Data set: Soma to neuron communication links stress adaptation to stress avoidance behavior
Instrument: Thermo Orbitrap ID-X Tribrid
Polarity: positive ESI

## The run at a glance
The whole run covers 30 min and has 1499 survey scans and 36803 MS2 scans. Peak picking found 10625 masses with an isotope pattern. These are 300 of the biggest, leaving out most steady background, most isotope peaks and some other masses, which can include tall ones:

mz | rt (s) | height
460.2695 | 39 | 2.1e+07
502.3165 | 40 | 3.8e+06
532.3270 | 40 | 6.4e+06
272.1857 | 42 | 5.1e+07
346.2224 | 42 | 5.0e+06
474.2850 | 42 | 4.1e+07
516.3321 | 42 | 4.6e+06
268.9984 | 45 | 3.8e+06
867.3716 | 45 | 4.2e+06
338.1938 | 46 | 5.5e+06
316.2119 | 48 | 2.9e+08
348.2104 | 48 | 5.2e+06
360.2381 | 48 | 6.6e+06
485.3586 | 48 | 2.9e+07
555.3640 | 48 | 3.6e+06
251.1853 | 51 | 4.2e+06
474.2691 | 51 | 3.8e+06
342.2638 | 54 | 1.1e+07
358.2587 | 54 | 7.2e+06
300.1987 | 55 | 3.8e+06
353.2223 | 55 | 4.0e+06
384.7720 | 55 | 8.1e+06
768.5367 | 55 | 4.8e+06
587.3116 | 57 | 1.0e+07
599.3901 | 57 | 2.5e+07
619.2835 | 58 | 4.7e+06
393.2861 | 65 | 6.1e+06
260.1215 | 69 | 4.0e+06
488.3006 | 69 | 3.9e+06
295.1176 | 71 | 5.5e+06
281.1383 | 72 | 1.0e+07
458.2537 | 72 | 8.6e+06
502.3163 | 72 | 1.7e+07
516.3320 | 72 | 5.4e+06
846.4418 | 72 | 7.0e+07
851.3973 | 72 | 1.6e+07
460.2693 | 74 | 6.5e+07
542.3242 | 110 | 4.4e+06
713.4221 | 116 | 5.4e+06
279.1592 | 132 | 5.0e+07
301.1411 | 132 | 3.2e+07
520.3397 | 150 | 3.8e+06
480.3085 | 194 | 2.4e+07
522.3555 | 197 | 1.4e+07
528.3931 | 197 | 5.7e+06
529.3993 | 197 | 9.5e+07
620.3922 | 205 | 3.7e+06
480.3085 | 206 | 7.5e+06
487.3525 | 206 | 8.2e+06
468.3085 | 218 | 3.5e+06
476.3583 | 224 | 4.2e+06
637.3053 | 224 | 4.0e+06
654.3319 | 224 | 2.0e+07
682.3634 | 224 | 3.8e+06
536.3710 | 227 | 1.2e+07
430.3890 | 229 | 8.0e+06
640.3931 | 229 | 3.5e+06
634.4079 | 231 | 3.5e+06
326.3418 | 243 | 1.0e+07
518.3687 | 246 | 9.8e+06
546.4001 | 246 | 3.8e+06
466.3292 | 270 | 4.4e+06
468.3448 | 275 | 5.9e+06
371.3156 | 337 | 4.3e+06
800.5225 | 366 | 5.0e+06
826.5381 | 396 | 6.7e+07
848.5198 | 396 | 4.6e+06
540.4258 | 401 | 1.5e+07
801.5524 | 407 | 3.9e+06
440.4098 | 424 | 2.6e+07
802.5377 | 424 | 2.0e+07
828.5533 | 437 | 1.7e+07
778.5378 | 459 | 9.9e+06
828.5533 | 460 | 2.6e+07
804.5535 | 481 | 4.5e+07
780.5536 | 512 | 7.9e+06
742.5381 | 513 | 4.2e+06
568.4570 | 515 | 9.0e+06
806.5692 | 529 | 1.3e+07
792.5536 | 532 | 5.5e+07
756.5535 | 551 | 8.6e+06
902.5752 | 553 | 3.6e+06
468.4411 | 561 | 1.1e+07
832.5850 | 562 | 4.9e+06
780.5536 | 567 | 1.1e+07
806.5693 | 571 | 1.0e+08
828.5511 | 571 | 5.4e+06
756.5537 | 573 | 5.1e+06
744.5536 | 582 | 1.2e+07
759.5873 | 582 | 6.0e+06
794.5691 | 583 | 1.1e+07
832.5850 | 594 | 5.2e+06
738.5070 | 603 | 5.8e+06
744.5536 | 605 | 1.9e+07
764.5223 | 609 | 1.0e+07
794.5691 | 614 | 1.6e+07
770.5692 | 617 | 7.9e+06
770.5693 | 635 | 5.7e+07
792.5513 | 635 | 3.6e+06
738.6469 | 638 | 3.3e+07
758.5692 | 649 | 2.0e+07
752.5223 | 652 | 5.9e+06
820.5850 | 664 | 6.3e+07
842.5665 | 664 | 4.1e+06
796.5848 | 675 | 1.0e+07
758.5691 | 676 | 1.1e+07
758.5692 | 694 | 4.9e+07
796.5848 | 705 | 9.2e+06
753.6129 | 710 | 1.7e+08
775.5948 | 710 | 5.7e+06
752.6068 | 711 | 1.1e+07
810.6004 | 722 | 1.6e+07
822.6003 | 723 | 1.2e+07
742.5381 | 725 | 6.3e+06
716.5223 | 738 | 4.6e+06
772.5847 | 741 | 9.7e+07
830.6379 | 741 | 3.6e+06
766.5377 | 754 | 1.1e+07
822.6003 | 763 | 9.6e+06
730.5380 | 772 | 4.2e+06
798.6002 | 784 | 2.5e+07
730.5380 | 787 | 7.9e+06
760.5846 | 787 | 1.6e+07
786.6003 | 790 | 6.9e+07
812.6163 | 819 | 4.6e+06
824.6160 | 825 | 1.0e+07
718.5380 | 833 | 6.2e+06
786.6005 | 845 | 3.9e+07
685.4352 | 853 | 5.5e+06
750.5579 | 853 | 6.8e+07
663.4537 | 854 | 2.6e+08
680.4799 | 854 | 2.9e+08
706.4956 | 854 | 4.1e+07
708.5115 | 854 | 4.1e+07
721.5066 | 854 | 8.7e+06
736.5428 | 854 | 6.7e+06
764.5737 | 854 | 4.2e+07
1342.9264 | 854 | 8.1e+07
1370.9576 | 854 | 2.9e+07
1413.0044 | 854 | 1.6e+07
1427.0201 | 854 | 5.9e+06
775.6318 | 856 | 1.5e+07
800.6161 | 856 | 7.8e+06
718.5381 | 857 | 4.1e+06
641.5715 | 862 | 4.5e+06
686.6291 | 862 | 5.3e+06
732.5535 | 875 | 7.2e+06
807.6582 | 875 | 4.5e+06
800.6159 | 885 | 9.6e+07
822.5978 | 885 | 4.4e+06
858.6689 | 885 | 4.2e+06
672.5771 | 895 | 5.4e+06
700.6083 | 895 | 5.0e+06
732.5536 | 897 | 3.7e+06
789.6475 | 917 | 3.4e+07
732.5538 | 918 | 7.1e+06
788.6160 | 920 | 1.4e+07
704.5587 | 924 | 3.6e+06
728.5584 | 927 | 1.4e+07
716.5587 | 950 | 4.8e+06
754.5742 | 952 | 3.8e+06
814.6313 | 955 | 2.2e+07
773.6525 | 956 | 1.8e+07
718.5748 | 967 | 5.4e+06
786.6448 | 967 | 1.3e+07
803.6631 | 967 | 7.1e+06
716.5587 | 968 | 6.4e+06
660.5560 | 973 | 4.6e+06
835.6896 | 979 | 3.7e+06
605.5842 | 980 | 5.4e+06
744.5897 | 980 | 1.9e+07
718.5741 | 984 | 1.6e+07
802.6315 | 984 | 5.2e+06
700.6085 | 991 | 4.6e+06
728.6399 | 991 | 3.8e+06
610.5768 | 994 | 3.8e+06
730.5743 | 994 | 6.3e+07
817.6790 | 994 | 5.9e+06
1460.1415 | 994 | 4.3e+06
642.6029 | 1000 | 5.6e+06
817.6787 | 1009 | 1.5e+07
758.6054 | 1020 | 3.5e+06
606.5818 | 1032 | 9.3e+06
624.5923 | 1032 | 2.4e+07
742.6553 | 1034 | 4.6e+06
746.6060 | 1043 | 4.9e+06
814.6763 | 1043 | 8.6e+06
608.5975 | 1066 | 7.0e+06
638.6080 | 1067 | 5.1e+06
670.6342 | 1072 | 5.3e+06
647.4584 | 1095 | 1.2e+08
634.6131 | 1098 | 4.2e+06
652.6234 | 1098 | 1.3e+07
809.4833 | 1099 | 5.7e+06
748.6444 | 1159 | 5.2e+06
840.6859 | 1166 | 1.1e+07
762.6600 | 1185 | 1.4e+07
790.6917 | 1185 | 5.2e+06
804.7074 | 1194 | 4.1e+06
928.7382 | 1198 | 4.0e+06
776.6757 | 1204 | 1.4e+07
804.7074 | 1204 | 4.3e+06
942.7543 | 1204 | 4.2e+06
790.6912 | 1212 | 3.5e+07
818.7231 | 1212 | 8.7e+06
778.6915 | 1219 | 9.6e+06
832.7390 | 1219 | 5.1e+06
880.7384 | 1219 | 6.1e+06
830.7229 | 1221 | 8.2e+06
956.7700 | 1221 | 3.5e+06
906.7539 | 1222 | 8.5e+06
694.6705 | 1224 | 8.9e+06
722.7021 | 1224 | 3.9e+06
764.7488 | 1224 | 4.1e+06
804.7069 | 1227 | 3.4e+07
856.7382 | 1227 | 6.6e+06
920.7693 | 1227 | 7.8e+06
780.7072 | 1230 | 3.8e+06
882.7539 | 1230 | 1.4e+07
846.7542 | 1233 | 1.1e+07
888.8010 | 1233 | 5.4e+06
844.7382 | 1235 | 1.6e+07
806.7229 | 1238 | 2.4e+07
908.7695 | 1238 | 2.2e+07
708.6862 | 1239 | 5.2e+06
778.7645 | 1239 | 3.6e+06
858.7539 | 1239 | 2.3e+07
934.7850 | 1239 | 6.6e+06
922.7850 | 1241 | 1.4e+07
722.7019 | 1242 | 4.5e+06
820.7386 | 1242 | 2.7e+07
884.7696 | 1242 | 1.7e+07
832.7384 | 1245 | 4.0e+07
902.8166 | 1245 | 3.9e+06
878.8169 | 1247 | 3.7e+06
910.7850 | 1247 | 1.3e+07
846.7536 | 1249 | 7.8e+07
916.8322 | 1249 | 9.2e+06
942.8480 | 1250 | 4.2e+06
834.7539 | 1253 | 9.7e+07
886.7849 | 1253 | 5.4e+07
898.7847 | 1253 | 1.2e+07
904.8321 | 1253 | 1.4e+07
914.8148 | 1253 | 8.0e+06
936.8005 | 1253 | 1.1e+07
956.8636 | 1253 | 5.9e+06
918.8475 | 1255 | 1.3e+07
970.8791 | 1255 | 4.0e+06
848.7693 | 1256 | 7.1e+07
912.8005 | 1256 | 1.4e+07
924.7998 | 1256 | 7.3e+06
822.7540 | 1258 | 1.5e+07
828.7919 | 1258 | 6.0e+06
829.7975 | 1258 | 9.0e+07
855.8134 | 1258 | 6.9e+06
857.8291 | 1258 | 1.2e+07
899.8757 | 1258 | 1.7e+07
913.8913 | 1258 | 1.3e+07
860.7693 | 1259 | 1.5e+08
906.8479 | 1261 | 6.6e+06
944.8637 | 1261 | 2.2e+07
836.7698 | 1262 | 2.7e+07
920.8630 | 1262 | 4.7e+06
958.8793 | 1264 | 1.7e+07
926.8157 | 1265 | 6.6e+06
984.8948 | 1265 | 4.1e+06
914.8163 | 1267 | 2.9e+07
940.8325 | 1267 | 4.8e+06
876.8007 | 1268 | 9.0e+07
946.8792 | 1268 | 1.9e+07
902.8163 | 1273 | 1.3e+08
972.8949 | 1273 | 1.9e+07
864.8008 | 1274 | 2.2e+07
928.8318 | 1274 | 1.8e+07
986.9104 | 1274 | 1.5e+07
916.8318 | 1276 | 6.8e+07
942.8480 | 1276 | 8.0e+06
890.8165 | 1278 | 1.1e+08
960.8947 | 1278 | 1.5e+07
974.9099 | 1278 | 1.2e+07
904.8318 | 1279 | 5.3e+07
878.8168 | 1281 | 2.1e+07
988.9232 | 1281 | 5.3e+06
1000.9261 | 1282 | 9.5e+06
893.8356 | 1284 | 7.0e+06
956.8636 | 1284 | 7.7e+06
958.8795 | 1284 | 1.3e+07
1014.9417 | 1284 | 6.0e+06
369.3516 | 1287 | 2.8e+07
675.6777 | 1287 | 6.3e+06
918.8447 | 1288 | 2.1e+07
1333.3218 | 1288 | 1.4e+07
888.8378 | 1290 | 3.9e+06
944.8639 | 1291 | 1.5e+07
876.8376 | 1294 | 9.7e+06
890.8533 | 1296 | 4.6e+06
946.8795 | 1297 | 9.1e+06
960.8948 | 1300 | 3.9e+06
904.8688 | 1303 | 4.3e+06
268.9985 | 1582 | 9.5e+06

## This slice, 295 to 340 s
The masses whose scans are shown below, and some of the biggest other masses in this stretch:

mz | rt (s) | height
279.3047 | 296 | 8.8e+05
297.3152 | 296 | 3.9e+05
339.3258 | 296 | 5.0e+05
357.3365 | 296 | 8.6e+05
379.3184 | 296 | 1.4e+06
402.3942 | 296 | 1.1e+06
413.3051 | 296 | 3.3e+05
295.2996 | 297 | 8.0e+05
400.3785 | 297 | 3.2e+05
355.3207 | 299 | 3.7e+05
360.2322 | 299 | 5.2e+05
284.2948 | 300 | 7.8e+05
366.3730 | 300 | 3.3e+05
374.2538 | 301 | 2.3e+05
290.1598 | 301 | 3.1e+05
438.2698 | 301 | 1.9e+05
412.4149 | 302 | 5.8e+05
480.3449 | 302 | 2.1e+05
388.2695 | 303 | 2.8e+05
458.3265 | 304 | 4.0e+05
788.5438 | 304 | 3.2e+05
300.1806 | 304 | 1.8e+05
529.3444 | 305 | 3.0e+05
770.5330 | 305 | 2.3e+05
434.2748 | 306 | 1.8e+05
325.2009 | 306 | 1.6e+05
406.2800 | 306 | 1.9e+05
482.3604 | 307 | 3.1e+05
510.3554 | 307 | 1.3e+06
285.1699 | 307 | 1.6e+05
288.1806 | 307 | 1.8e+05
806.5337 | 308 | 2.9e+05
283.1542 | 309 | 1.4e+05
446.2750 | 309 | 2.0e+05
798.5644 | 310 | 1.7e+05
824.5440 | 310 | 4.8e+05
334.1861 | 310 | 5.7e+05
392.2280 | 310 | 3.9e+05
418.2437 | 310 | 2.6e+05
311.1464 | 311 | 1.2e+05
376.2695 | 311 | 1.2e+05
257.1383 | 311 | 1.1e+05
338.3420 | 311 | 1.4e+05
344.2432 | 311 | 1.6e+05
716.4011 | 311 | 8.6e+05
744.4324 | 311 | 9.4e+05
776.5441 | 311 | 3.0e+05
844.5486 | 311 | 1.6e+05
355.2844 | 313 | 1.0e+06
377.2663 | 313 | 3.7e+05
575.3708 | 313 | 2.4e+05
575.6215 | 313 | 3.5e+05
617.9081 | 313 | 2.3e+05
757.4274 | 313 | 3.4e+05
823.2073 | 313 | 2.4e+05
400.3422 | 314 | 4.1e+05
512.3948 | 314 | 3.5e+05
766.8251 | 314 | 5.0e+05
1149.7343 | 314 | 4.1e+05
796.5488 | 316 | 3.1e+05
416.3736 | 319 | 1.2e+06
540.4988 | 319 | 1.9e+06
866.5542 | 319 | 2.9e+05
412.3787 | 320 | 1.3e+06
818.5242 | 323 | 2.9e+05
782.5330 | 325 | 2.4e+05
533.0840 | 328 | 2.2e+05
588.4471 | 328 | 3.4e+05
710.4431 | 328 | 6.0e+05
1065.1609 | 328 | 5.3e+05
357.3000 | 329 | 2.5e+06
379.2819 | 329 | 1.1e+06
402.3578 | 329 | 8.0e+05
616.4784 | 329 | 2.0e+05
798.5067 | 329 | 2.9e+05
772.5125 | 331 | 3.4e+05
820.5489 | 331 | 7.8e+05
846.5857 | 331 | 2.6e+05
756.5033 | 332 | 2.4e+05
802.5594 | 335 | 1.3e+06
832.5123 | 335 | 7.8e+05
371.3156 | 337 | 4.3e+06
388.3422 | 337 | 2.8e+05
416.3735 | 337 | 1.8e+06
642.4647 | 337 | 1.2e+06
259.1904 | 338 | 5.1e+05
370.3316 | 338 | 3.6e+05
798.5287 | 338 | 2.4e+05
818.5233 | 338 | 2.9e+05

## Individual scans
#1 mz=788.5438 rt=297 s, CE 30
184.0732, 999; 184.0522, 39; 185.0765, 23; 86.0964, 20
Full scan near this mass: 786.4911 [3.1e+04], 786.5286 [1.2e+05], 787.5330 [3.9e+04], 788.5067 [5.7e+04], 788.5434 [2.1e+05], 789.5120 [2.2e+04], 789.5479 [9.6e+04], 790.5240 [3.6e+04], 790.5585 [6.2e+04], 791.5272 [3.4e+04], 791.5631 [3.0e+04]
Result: Probably PS 36:2, C42H78NO10P, as [M+H]+. Confidence 0.84.
Assigned peaks:
  184.0732 = C5H15NO4P+

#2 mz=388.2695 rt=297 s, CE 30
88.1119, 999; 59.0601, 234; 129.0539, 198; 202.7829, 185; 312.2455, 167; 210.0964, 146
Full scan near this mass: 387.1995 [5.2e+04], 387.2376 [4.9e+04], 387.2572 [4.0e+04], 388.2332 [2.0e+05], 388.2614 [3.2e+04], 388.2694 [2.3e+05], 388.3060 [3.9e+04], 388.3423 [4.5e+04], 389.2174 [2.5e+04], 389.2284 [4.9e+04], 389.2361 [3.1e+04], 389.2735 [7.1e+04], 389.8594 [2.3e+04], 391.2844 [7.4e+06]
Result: Ion formula probably C20H38NO6+. A better scan would help confirm this. Confidence 0.77. The spectrum may be mixed.
Assigned peaks:
  88.1119 = C5H14N+
  129.0539 = C6H9O3+
  210.0964 = C7H16NO6+ loss of C13H22

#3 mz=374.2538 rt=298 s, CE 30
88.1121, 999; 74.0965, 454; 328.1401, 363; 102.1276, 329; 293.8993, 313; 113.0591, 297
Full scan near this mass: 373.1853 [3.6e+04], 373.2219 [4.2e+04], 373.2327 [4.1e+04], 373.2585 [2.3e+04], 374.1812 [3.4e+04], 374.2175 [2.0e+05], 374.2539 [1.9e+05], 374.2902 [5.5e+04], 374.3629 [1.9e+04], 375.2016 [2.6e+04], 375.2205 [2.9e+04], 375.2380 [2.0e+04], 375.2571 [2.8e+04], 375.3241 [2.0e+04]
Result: Ion formula probably C19H36NO6+. Confidence 0.57. The spectrum may be mixed.
Assigned peaks:
  74.0965 = C4H12N+
  88.1121 = C5H14N+
  102.1276 = C6H16N+
  113.0591 = C6H9O2+

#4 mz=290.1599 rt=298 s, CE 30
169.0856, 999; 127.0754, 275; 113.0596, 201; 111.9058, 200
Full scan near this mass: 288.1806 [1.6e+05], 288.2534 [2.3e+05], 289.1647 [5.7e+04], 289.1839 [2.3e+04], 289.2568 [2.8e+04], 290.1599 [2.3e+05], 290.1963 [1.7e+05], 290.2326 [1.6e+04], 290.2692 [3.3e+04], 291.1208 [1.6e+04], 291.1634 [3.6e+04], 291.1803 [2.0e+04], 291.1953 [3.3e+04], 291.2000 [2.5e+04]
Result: Ion formula probably C13H24NO6+. Confidence 0.90.
Assigned peaks:
  113.0596 = C6H9O2+ loss of C7H15NO4
  127.0754 = C7H11O2+ loss of C6H13NO4
  169.0856 = C9H13O3+ loss of C4H11NO3

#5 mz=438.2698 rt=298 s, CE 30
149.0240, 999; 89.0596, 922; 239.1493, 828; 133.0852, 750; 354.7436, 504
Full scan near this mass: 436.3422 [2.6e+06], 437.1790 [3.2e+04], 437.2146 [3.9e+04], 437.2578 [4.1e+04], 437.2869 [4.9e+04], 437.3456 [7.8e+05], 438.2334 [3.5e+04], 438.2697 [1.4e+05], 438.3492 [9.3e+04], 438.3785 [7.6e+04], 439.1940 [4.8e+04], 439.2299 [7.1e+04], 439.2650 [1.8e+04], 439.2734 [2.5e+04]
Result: Ion formula probably C20H40NO9+. The call may need more than this one scan. Confidence 0.77. The spectrum may be mixed.
Assigned peaks:
  89.0596 = C4H9O2+
  133.0852 = C6H13O3+
  149.0240 = C8H5O3+
  239.1493 = C10H23O6+ loss of C10H17NO3

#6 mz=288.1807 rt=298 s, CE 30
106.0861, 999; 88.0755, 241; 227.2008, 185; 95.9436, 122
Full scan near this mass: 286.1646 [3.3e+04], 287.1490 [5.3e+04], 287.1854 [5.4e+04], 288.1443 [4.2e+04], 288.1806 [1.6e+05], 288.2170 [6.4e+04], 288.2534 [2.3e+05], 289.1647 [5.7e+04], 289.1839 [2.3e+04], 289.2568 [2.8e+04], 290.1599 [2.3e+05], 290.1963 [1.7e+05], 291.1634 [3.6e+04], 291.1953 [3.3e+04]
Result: The ion is C14H26NO5+. A better scan would help confirm this. Confidence 0.90. The spectrum may be mixed.
Assigned peaks:
  88.0755 = C4H10NO+
  106.0861 = C4H12NO2+ loss of C10H14O3

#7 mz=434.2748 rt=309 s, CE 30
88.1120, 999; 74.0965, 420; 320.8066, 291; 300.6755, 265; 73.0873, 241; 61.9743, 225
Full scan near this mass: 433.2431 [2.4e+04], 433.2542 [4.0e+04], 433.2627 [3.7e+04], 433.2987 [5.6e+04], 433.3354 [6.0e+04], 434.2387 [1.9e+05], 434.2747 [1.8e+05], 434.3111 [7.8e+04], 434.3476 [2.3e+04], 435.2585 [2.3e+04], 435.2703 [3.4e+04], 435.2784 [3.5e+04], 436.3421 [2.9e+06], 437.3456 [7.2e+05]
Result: Low-mass fragments fit 88.1120 C5H14N+, 74.0965 C4H12N+. Formula candidates: C21H40NO8+ 0.31. The spectrum may be mixed.

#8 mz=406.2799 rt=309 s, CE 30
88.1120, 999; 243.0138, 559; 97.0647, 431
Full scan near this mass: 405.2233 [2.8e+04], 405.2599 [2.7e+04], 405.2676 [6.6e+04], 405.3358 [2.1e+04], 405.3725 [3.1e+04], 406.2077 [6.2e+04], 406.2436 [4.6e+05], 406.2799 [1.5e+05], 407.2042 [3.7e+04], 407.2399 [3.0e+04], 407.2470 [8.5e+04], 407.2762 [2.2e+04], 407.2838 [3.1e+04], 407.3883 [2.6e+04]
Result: Ion formula probably C20H40NO7+. Confidence 0.67. The spectrum may be mixed.
Assigned peaks:
  88.1120 = C5H14N+
  97.0647 = C6H9O+

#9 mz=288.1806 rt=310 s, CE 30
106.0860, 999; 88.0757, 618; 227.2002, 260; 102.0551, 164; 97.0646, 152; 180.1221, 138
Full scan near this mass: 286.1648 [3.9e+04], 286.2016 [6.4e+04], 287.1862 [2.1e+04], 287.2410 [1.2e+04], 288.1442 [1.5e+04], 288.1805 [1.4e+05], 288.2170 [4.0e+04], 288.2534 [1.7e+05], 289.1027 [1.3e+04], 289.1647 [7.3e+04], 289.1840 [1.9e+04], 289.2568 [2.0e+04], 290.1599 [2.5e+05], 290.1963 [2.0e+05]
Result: The ion is C14H26NO5+. A better scan would help confirm this. Confidence 0.95. The spectrum may be mixed.
Assigned peaks:
  88.0757 = C4H10NO+
  97.0646 = C6H9O+ loss of C8H17NO4
  102.0551 = C4H8NO2+ loss of C10H18O3
  106.0860 = C4H12NO2+ loss of C10H14O3
  180.1221 = C7H18NO4+ loss of C7H8O

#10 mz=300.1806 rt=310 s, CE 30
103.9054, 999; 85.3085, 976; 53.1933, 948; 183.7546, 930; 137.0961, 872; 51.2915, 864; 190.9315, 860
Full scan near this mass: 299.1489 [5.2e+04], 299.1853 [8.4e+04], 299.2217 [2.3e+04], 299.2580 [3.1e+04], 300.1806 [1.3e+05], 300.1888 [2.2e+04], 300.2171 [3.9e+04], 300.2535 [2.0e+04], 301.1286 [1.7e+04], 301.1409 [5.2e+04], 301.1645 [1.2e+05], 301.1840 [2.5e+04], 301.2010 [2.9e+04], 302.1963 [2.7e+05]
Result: Ion formula probably C15H26NO5+. A better scan would help confirm this. Some main peaks are unassigned, so the spectrum may be mixed.

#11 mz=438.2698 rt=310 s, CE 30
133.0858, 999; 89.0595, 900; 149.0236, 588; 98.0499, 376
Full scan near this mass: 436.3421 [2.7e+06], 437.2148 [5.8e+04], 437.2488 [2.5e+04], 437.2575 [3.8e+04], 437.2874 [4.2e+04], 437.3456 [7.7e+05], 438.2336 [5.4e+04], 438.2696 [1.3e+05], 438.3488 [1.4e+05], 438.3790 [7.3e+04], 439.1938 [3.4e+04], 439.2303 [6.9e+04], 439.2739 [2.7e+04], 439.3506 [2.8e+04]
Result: Ion formula probably C20H40NO9+. This ion alone may not settle the call. Confidence 0.61. The spectrum may be mixed.
Assigned peaks:
  89.0595 = C4H9O2+
  133.0858 = C6H13O3+
  149.0236 = C8H5O3+

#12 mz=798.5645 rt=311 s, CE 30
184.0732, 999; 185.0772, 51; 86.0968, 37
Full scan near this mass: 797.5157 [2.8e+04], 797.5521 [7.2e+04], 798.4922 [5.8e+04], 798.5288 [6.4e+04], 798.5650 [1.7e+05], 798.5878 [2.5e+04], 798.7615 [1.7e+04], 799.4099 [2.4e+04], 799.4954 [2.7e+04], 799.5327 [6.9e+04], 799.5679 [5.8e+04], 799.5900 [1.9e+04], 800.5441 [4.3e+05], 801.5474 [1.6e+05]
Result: [M+H]+ of PC 36:4;O, C44H80NO9P. Confidence 0.94.
Assigned peaks:
  184.0732 = C5H15NO4P+

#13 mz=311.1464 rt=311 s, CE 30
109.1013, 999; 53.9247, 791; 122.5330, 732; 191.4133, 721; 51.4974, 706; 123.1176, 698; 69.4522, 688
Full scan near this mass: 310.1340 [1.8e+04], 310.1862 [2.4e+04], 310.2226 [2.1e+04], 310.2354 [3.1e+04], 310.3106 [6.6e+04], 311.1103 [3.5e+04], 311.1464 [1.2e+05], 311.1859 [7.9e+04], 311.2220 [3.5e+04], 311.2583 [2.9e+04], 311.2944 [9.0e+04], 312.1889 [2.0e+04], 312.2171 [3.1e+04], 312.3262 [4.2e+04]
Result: Ion formula probably C14H24NaO6+. This ion alone may not settle the call. Some main peaks are unassigned, so the spectrum may be mixed. The spectrum may be mixed.

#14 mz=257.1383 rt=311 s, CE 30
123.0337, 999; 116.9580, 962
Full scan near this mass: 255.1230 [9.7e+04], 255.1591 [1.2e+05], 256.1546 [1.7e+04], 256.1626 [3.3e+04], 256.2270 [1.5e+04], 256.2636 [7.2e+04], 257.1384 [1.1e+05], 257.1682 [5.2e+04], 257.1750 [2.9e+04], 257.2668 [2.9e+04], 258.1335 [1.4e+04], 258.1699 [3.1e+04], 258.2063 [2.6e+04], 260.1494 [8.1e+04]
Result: Ion formula probably C13H21O5+. This ion alone may not settle the call.

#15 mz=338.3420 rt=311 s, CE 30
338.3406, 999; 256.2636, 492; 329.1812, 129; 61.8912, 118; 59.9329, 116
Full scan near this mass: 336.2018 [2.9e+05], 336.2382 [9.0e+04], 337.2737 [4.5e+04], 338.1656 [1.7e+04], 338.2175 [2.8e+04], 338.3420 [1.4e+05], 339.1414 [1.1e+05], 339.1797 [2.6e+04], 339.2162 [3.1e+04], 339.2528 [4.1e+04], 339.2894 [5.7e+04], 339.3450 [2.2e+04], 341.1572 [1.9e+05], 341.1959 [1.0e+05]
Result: The ion is C22H44NO+. A better scan would help confirm this. Confidence 0.94. The spectrum may be mixed.
Assigned peaks:
  256.2636 = C16H34NO+ loss of C6H10
  338.3406 = C22H44NO+ (precursor)

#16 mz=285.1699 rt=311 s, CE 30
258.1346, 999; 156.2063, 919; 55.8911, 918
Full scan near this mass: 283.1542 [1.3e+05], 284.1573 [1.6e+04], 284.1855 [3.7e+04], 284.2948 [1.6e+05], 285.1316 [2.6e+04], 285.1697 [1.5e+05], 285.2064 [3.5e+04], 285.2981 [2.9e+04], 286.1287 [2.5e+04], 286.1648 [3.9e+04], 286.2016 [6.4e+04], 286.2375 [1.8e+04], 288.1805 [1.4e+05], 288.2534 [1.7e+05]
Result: Ion formula probably C15H25O5+. This ion alone may not settle the call.

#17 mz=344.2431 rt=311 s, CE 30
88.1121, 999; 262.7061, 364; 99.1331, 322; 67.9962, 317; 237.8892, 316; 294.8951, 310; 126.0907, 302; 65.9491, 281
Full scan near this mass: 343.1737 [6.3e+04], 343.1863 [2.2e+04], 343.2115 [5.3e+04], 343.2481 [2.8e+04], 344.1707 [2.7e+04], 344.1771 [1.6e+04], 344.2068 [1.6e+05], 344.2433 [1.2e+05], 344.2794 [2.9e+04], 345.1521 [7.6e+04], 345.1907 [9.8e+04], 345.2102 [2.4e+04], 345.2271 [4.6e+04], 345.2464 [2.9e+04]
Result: Ion formula probably C18H34NO5+. Some main peaks are unassigned, so the spectrum may be mixed. The spectrum may be mixed.

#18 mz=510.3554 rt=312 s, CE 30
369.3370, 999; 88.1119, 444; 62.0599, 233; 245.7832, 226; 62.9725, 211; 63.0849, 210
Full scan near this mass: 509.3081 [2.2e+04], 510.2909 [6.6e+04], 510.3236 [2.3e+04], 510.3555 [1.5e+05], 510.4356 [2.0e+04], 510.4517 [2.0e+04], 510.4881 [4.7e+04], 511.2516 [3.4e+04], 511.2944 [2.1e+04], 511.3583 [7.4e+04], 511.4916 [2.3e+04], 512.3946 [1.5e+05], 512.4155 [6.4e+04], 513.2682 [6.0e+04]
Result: Ion formula probably C25H53NO7P+. The spectrum may be mixed.

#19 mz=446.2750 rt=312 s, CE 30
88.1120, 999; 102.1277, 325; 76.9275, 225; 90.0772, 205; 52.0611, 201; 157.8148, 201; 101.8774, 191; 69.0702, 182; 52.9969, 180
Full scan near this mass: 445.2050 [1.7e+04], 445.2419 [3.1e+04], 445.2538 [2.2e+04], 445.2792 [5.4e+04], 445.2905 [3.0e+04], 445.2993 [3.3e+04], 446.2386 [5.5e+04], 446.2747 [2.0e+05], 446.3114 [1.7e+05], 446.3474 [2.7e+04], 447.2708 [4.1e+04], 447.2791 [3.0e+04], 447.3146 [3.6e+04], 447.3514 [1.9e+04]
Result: Low-mass fragments fit 102.1277 C6H16N+, 88.1120 C5H14N+, 69.0702 C5H9+. Formula candidates: C22H40NO8+ 0.55. The spectrum may be mixed.

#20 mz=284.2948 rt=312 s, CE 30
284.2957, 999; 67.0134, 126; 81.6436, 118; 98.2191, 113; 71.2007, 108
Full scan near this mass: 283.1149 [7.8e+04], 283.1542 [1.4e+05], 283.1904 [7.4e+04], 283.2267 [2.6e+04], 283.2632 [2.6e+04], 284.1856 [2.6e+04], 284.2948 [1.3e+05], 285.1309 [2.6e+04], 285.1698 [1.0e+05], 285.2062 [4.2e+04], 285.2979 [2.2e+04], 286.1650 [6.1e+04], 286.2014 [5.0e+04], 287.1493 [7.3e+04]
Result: Ion formula probably C18H38NO+. A better scan would help confirm this.

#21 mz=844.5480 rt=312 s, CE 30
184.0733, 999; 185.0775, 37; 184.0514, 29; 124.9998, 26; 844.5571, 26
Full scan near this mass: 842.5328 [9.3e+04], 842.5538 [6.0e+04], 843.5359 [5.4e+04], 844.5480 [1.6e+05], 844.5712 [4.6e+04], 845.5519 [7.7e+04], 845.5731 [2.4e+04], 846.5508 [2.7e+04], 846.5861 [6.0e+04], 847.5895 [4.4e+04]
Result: Ion formula probably C46H80NNaO9P+. This ion alone may not settle the call. Confidence 0.54.

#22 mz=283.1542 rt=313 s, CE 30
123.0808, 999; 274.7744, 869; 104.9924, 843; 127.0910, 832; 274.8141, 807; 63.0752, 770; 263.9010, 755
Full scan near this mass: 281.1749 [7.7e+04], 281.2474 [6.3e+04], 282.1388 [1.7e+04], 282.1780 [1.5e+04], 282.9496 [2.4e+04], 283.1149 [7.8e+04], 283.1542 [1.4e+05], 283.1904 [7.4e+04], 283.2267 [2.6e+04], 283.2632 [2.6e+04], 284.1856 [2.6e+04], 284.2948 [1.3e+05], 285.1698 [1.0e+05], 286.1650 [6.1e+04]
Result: Ion formula probably C15H23O5+. A better scan would help confirm this. Some main peaks are unassigned, so the spectrum may be mixed. The spectrum may be mixed.

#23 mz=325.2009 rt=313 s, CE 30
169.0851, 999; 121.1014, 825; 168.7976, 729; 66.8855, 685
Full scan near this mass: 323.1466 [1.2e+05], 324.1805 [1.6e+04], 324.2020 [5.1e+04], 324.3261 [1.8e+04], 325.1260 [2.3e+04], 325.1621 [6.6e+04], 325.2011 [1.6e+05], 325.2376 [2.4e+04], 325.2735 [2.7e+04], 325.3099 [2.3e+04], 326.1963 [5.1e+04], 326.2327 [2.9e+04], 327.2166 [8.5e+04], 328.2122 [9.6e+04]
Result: Ion formula probably C18H29O5+. Confidence 0.54. The spectrum may be mixed.
Assigned peaks:
  121.1014 = C9H13+
  169.0851 = C9H13O3+ loss of C9H16O2
Possible structures for C18H28O5 [M+H]+ (probability):
  CC(C)CC1C(=O)OC2OC3(C)CCC4C(C)CCC1C24OO3 18%
  CCCCC1C(=O)OC2OC3(C)CCC4C(C)CCC1C24OO3 5%
  not listed 77%

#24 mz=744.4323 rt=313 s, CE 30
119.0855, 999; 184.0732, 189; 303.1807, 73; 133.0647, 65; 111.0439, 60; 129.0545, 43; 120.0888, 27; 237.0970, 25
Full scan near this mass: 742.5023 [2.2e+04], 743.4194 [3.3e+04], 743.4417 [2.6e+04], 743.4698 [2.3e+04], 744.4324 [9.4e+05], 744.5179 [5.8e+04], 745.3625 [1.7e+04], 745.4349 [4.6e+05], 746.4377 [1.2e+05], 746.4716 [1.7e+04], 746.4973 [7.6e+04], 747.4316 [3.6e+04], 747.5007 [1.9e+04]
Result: Low-mass fragments fit 119.0855 C9H11+, 111.0439 C6H7O2+. Formula candidates: C36H67NNaO11S+ 0.12.

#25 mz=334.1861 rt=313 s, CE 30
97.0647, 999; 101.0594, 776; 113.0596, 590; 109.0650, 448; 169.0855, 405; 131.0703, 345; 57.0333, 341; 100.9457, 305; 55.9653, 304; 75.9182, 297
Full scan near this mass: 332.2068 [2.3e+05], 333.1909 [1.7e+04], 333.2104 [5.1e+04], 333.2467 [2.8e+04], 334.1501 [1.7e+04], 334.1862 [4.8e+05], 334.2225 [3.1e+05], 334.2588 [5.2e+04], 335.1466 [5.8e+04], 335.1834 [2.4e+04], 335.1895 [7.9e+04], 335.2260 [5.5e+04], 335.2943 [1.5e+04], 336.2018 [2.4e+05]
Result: The ion is C15H28NO7+. Confidence 0.97.
Assigned peaks:
  57.0333 = C3H5O+
  97.0647 = C6H9O+
  101.0594 = C5H9O2+
  109.0650 = C7H9O+
  113.0596 = C6H9O2+
  131.0703 = C6H11O3+
  169.0855 = C9H13O3+ loss of C6H15NO4

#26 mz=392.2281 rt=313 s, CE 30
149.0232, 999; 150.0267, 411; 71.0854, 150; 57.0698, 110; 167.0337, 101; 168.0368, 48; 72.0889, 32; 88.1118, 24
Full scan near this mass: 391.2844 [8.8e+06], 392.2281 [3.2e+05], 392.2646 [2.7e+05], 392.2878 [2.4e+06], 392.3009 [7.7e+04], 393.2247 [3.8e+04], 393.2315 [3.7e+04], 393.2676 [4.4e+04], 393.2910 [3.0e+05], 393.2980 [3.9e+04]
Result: Ion formula probably C18H34NO8+. This ion alone may not settle the call. Confidence 0.61. The spectrum may be mixed.
Assigned peaks:
  57.0698 = C4H9+
  71.0854 = C5H11+
  149.0232 = C8H5O3+
  167.0337 = C8H7O4+

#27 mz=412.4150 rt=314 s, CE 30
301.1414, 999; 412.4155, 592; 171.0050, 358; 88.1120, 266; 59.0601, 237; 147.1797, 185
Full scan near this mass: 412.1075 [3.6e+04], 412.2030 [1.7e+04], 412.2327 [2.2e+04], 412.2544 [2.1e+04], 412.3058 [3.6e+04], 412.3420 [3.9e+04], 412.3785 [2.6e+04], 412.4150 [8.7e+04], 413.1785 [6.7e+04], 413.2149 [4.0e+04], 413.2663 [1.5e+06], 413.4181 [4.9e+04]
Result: Ion formula probably C26H54NO2+. A better scan would help confirm this. Some main peaks are unassigned, so the spectrum may be mixed. The spectrum may be mixed.

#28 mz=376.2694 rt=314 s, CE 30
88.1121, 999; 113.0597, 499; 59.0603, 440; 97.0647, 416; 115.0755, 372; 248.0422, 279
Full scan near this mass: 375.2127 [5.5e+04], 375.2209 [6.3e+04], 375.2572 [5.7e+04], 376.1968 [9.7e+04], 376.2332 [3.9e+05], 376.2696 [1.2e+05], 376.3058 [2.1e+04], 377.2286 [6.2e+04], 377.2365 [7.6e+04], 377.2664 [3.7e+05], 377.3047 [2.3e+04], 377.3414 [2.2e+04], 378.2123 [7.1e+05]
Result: Ion formula probably C19H38NO6+. A better scan would help confirm this. Confidence 0.89. The spectrum may be mixed.
Assigned peaks:
  88.1121 = C5H14N+
  97.0647 = C6H9O+
  113.0597 = C6H9O2+
  115.0755 = C6H11O2+

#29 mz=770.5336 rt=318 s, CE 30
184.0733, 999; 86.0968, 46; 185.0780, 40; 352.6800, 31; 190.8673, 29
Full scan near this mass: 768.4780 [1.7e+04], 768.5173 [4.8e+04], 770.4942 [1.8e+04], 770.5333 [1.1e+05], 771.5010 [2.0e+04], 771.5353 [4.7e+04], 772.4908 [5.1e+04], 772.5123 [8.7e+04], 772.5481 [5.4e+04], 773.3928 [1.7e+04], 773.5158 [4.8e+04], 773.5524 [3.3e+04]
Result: Tentatively the lipid PC 34:4;O (C42H76NO9P, [M+H]+). Confidence 0.67.
Assigned peaks:
  86.0968 = C5H12N+
  184.0733 = C5H15NO4P+

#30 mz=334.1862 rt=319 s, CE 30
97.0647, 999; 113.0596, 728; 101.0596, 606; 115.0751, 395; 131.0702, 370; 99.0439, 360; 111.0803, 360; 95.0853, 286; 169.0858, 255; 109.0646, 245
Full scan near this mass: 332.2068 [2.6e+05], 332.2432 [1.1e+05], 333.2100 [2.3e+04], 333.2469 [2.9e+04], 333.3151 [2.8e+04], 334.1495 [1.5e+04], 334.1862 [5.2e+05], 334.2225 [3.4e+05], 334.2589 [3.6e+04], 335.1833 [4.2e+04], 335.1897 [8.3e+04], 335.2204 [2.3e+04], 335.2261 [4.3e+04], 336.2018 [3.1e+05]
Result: The ion is C15H28NO7+. Confidence 0.98.
Assigned peaks:
  95.0853 = C7H11+
  97.0647 = C6H9O+
  99.0439 = C5H7O2+
  101.0596 = C5H9O2+
  109.0646 = C7H9O+
  111.0803 = C7H11O+
  113.0596 = C6H9O2+
  115.0751 = C6H11O2+
  131.0702 = C6H11O3+
  169.0858 = C9H13O3+ loss of C6H15NO4

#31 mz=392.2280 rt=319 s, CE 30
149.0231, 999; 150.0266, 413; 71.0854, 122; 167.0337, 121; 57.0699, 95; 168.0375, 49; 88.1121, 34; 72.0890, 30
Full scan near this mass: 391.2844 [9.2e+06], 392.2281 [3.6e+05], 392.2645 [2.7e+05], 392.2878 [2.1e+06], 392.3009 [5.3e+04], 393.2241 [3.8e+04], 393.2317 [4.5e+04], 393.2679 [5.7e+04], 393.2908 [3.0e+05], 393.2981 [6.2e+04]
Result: Ion formula probably C18H34NO8+. This ion alone may not settle the call. Confidence 0.59. The spectrum may be mixed.
Assigned peaks:
  57.0699 = C4H9+
  71.0854 = C5H11+
  149.0231 = C8H5O3+
  167.0337 = C8H7O4+

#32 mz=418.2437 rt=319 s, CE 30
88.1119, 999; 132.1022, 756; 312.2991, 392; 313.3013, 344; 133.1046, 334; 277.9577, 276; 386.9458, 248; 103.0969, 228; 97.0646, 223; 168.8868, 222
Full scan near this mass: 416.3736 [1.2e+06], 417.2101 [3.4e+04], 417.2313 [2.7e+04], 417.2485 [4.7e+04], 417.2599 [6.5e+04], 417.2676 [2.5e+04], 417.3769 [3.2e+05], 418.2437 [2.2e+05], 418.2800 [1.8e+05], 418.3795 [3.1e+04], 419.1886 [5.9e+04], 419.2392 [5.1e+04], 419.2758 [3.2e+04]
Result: Ion formula probably C20H36NO8+. The call may need more than this one scan. The spectrum may be mixed.

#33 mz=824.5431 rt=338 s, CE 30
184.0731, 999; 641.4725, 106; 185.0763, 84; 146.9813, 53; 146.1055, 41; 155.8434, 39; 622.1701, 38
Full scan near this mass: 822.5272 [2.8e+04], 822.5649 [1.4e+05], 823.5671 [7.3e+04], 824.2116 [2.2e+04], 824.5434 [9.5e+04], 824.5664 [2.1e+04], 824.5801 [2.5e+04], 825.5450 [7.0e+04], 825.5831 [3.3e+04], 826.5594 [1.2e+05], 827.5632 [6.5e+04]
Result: The ion is C45H79NO10P+. Confidence 1.00.
Assigned peaks:
  184.0731 = C5H15NO4P+
  641.4725 = C33H70O9P+ loss of C12H9NO

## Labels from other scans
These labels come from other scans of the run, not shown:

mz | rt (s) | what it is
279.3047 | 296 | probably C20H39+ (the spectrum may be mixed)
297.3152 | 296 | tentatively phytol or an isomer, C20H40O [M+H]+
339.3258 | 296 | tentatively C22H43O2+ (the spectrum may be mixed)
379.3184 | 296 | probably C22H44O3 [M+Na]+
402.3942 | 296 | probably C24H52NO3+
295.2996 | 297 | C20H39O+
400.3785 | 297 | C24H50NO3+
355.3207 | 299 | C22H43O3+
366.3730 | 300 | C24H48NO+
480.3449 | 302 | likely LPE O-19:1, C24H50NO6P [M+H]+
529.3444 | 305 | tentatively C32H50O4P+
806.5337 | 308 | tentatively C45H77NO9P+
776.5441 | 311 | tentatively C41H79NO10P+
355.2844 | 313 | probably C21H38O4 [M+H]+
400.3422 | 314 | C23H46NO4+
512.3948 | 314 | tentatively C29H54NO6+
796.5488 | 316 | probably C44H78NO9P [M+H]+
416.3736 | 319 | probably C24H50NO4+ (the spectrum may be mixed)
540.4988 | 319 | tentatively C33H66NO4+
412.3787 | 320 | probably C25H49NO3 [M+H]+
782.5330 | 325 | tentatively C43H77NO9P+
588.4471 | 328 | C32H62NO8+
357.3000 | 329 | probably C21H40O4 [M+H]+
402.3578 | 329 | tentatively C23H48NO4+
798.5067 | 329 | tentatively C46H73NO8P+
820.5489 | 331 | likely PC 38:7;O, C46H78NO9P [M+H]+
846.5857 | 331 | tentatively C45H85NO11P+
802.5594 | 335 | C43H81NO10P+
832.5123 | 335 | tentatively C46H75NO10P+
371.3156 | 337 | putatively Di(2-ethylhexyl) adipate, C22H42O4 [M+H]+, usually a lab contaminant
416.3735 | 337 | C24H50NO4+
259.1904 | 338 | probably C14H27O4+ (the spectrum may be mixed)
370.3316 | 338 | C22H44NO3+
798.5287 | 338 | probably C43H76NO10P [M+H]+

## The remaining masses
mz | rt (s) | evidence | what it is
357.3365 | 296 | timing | probably [M+H]+ of the molecule that gives 379.3184 (C22H44O3)
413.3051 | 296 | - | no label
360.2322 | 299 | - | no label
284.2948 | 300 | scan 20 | tentatively C18H38NO+
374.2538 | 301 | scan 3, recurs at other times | tentatively C19H36NO6+ (the spectrum may be mixed) (perhaps background, or a peak's tail)
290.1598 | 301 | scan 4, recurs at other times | tentatively C13H24NO6+ (perhaps background, or a peak's tail)
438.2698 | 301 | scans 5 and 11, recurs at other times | tentatively C20H40NO9+ (the spectrum may be mixed) (perhaps background, or a peak's tail)
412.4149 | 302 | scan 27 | tentatively C26H54NO2+ (the spectrum may be mixed)
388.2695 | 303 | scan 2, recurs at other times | tentatively C20H38NO6+ (the spectrum may be mixed) (perhaps background, or a peak's tail)
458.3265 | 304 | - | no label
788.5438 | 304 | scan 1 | likely PS 36:2, C42H78NO10P [M+H]+
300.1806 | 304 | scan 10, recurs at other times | tentatively C15H26NO5+ (the spectrum may be mixed) (perhaps background, or a peak's tail)
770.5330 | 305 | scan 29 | tentatively PC 34:4;O, C42H76NO9P [M+H]+
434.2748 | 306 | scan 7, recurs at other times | no label (perhaps background, or a peak's tail)
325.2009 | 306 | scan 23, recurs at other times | tentatively C18H29O5+ (the spectrum may be mixed) (perhaps background, or a peak's tail)
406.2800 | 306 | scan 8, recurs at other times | tentatively C20H40NO7+ (the spectrum may be mixed) (perhaps background, or a peak's tail)
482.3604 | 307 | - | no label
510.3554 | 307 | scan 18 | tentatively C25H53NO7P+ (the spectrum may be mixed)
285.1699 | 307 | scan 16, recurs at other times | tentatively C15H25O5+ (perhaps background, or a peak's tail)
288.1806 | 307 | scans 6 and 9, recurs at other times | probably C14H26NO5+ (the spectrum may be mixed) (perhaps background, or a peak's tail)
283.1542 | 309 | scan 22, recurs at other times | tentatively C15H23O5+ (the spectrum may be mixed) (perhaps background, or a peak's tail)
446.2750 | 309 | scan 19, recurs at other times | no label (perhaps background, or a peak's tail)
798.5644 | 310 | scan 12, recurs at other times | PC 36:4;O, C44H80NO9P [M+H]+ (perhaps background, or a peak's tail)
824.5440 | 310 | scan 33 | C45H79NO10P+
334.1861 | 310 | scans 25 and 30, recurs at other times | C15H28NO7+ (perhaps background, or a peak's tail)
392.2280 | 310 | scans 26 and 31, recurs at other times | tentatively C18H34NO8+ (the spectrum may be mixed) (perhaps background, or a peak's tail)
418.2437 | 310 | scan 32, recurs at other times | tentatively C20H36NO8+ (the spectrum may be mixed) (perhaps background, or a peak's tail)
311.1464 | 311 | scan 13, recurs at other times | tentatively C14H24NaO6+ (the spectrum may be mixed) (perhaps background, or a peak's tail)
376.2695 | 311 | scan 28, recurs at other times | tentatively C19H38NO6+ (the spectrum may be mixed) (perhaps background, or a peak's tail)
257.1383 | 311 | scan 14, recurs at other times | tentatively C13H21O5+ (perhaps background, or a peak's tail)
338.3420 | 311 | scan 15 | probably C22H44NO+ (the spectrum may be mixed)
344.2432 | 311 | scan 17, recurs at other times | tentatively C18H34NO5+ (the spectrum may be mixed) (perhaps background, or a peak's tail)
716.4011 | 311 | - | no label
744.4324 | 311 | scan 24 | no label
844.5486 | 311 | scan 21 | tentatively C46H80NNaO9P+
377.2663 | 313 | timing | probably [M+Na]+ of the molecule that gives 355.2844 (C21H38O4)
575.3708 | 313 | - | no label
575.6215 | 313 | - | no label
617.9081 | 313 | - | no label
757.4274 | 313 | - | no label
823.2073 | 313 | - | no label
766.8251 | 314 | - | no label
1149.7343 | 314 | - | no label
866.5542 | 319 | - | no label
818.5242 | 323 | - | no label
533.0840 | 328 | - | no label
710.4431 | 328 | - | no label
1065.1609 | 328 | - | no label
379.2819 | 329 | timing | probably [M+Na]+ of the molecule that gives 357.3000 (C21H40O4)
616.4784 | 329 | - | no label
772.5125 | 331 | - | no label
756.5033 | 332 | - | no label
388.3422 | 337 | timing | probably [M+NH4]+ of the molecule that gives 371.3156 (putatively Di(2-ethylhexyl) adipate), usually a lab contaminant
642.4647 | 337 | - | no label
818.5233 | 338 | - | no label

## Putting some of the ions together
- At 296 s, 2 masses probably come from one molecule, C22H44O3: 379.3184 [M+Na]+ and 357.3365 [M+H]+.
- At 313 s, 2 masses probably come from one molecule, C21H38O4: 355.2844 [M+H]+ and 377.2663 [M+Na]+.
- At 329 s, 2 masses probably come from one molecule, C21H40O4: 357.3000 [M+H]+ and 379.2819 [M+Na]+.
- At 337 s, 2 masses probably come from one molecule, putatively Di(2-ethylhexyl) adipate (C22H42O4), usually a lab contaminant: 371.3156 [M+H]+ and 388.3422 [M+NH4]+.